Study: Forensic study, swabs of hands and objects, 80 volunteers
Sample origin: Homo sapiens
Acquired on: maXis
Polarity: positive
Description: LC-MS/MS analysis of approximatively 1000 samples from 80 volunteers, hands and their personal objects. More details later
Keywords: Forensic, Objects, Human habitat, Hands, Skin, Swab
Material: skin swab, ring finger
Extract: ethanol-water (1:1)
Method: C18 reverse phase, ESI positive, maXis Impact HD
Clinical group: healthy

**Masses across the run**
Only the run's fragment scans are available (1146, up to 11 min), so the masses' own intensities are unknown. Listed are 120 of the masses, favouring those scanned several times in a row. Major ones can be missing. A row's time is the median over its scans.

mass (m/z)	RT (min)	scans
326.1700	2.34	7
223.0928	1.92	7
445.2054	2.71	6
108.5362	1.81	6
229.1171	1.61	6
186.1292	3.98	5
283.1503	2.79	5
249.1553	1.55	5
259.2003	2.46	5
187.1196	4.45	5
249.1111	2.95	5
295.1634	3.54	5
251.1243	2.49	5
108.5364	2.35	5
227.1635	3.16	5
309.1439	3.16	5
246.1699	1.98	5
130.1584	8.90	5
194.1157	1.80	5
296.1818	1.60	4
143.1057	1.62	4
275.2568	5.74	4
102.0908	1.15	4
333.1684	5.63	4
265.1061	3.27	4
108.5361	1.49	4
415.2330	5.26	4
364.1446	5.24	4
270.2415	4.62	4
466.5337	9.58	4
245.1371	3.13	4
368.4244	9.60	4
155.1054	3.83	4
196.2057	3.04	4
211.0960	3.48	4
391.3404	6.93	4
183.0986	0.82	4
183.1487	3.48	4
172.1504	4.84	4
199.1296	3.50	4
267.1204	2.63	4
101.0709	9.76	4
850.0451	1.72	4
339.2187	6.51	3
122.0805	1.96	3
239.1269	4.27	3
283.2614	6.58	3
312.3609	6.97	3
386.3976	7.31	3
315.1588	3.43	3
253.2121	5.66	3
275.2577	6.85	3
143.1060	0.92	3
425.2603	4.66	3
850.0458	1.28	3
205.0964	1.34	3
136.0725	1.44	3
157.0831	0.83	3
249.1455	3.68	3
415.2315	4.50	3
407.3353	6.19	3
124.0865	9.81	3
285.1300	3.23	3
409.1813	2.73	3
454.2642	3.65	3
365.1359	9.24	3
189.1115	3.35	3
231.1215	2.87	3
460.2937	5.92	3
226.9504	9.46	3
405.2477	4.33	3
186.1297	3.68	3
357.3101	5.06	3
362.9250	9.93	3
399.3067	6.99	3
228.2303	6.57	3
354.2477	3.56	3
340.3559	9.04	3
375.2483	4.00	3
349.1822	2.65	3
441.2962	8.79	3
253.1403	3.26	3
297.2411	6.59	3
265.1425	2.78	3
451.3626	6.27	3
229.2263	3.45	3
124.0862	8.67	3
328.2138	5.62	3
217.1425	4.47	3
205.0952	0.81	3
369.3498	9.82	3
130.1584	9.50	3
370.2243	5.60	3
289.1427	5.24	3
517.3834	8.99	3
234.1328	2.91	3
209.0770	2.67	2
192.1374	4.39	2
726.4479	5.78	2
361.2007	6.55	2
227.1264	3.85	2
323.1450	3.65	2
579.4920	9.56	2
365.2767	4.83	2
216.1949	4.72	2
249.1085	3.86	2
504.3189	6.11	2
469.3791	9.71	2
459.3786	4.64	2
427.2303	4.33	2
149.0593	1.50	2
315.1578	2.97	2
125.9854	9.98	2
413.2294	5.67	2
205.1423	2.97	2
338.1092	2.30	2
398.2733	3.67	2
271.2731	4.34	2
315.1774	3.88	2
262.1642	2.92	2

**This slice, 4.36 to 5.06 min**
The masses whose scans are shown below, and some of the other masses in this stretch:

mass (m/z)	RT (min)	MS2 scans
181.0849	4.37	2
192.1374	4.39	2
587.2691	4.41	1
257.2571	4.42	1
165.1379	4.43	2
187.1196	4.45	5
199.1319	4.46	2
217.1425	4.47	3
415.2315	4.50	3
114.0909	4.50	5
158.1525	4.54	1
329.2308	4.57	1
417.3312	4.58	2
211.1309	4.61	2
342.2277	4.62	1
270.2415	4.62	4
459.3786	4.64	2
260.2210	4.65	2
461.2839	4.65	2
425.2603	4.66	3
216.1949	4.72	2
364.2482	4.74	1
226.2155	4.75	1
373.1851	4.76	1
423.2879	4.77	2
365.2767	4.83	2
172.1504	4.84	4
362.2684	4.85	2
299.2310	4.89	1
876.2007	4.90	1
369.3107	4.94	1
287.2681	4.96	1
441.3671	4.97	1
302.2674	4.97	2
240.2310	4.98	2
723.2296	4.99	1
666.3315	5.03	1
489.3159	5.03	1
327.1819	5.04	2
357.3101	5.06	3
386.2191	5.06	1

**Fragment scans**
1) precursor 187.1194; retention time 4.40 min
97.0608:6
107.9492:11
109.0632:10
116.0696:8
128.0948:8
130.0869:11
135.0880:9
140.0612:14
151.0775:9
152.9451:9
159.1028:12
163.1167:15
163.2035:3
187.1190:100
Best ion formula, uncertain: C10H16N2Na+. This ion alone may not settle the call.

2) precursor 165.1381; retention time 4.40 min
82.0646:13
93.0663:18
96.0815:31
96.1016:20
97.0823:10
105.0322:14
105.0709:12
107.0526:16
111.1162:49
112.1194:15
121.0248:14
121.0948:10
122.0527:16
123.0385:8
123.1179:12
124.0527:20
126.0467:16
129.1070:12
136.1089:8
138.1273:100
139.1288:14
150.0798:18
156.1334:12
Ion C10H17N2+, likely [M+H]+ of C10H16N2; structure open.

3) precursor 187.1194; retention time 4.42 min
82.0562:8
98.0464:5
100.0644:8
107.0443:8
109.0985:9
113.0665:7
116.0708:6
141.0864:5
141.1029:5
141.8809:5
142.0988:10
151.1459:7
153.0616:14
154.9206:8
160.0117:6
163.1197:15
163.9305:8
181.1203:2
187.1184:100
Elutes with scan 2, and together they fit one molecule, C10H16N2, as [M+H]+ there and [M+Na]+ here. Going by this scan only: Neutral losses: CH3NO to 142.0988. Small ions: 141.1029 C7H13N2O+, 116.0708 C5H10NO2+.

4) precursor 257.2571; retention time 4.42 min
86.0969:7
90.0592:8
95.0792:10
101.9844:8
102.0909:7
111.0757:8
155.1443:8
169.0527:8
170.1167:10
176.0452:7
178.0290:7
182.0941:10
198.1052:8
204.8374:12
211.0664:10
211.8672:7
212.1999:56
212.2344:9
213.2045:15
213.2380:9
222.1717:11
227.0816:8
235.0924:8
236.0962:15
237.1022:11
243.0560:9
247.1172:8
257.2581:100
Best ion formula, uncertain: C15H33N2O+. This scan alone may not settle the call.

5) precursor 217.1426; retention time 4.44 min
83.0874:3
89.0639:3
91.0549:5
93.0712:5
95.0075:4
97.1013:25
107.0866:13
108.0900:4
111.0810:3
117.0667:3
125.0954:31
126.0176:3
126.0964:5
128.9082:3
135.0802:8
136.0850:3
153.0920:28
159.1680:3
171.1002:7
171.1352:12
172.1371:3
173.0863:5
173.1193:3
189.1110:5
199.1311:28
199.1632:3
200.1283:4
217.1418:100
Tentatively azelaic acid monoethyl ester, CCOC(=O)CCCCCCCC(=O)O (C11H20O4, [M+H]+). This scan alone may not settle the call. Confidence 0.65.
Candidates for C11H20O4 [M+H]+, with the chance of each: azelaic acid monoethyl ester, CCOC(=O)CCCCCCCC(=O)O (0.65); not listed (0.35)
Fragment ions: 91.0549 C7H7+; 97.1013 C7H13+; 111.0810 C7H11O+; 125.0954 C8H13O+; 135.0802 C9H11O+; 171.1002 C9H15O3+; 189.1110 C9H17O4+; 199.1311 C11H19O3+; 217.1418 C11H21O4+ (precursor)

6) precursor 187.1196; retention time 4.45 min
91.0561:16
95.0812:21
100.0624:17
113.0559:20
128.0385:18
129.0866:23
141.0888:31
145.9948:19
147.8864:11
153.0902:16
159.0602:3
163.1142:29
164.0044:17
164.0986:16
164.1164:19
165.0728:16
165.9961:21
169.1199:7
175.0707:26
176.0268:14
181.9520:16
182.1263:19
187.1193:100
Comes out with scan 2, and together they fit one molecule, C10H16N2, as [M+H]+ there and [M+Na]+ here. So this ion is probably C10H16N2Na+.

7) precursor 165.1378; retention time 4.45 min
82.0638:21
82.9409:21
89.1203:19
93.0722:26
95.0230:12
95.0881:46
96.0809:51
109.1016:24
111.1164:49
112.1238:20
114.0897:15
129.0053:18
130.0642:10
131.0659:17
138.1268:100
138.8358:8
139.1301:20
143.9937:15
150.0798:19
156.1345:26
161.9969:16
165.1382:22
Best ion formula, uncertain: C10H17N2+.

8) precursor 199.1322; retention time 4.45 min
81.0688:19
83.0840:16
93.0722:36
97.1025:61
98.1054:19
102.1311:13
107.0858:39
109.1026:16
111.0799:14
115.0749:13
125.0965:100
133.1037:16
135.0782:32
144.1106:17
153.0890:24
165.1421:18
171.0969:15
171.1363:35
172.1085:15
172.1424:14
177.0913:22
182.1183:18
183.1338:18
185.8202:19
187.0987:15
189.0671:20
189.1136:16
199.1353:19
Ion C11H19O3+, likely [M+H]+ of C11H18O3; structure open. Much of the strong signal is not assigned to this ion.

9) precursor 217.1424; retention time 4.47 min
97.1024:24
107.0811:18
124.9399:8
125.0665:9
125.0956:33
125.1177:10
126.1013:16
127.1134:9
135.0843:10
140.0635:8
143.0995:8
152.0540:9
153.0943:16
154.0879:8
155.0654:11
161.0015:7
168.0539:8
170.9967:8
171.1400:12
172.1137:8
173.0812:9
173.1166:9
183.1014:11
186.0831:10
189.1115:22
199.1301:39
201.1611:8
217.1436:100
Ion C11H21O4+, likely [M+H]+ of C11H20O4; structure open.

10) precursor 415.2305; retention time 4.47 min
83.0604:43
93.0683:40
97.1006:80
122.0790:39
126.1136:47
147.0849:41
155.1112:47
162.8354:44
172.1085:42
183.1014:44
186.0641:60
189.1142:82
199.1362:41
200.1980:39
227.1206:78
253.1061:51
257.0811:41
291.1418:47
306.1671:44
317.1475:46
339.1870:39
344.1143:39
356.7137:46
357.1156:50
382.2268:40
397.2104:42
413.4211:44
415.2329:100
Best ion formula, uncertain: C21H35O8+. This ion alone may not settle the call. Much of the strong signal is not assigned to this ion.

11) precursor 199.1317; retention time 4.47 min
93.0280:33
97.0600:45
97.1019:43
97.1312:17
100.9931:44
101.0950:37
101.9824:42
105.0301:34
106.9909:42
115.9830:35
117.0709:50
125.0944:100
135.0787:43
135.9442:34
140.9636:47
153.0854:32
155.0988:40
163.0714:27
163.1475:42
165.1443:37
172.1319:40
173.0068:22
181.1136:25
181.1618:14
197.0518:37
Best ion formula, uncertain: C11H19O3+. Much of the strong signal is not assigned to this ion.

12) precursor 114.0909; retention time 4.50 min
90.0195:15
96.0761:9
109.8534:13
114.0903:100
The ion is C6H12NO+.

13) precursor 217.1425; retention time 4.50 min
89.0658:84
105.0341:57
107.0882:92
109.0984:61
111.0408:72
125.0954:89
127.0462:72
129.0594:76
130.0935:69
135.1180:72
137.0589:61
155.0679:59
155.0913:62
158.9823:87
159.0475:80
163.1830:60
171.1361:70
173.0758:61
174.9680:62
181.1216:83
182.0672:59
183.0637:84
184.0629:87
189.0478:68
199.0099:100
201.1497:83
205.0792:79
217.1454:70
Best ion formula, uncertain: C11H21O4+. Much of the strong signal is not assigned to this ion.

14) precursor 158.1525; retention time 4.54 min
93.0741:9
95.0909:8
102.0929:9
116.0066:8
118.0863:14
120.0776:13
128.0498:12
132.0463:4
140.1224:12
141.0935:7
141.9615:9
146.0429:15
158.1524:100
Best ion formula, uncertain: C9H20NO+. This scan alone may not settle the call.

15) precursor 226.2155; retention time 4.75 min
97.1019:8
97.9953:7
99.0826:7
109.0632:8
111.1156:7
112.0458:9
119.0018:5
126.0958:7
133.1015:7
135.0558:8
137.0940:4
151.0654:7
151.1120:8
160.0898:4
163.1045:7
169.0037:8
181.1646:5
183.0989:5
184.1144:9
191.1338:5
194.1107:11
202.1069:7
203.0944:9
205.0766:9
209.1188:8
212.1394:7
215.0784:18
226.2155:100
Small ions: 111.1156 C8H15+, 97.1019 C7H13+.

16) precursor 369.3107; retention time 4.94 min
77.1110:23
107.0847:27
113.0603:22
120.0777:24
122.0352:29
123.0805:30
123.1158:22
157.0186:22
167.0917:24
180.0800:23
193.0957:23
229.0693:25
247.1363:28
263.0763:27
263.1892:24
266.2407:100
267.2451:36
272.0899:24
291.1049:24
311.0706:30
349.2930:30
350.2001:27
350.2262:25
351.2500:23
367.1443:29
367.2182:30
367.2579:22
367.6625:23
Small ions: 123.1158 C9H15+, 123.0805 C8H11O+, 113.0603 C6H9O2+, 107.0847 C8H11+.

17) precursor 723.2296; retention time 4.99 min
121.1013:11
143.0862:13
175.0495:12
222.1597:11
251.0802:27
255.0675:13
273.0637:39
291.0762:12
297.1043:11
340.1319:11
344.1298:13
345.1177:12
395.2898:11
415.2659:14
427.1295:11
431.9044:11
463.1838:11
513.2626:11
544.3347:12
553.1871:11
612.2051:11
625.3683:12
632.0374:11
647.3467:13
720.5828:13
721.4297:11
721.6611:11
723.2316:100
Small ions: 143.0862 C11H11+, 121.1013 C9H13+.

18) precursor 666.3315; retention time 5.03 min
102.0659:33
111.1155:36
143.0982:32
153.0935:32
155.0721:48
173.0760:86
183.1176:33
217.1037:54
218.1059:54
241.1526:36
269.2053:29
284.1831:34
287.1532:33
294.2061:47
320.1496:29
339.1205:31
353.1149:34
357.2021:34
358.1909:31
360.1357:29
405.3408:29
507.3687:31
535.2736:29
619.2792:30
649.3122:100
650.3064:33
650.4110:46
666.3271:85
Best ion formula, uncertain: C30H52NO15+. This spectrum alone may not be enough to confirm it.

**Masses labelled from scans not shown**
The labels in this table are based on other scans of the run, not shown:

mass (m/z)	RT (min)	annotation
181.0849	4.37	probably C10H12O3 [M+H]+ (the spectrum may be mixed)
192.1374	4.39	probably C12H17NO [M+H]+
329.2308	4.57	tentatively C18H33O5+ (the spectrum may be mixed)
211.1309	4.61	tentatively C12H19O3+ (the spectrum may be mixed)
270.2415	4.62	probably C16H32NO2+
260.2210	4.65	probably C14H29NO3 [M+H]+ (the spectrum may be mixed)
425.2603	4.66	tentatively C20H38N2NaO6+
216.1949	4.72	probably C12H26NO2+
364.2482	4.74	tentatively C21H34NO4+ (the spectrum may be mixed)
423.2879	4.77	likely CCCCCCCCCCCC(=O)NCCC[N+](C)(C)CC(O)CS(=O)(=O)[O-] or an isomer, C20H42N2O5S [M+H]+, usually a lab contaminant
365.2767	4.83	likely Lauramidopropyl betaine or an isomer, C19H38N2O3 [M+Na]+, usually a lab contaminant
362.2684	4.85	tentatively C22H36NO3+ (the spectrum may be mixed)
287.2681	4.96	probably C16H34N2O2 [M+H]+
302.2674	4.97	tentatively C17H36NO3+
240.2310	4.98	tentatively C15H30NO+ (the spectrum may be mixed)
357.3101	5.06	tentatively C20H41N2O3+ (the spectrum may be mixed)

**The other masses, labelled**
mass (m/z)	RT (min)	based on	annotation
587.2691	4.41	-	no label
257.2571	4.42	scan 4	tentatively C15H33N2O+
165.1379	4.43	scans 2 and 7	probably C10H16N2 [M+H]+
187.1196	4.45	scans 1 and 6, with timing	probably [M+Na]+ of the molecule that gives 165.1379 (C10H16N2)
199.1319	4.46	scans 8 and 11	probably C11H18O3 [M+H]+ (the spectrum may be mixed)
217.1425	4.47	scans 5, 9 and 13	tentatively azelaic acid monoethyl ester, C11H20O4 [M+H]+
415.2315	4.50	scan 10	tentatively C21H35O8+ (the spectrum may be mixed)
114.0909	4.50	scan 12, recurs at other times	probably C6H12NO+ (perhaps background, or a peak's tail)
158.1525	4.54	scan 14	tentatively C9H20NO+
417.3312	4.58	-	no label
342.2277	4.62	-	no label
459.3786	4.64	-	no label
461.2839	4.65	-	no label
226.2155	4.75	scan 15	no label
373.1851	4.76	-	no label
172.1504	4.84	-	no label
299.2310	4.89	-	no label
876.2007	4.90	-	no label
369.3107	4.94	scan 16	no label
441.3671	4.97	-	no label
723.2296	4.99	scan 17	no label
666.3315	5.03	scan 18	tentatively C30H52NO15+
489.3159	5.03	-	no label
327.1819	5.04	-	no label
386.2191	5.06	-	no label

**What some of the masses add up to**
- At 4.43 min, 2 masses probably come from one molecule, C10H16N2: 165.1379 [M+H]+ and 187.1196 [M+Na]+.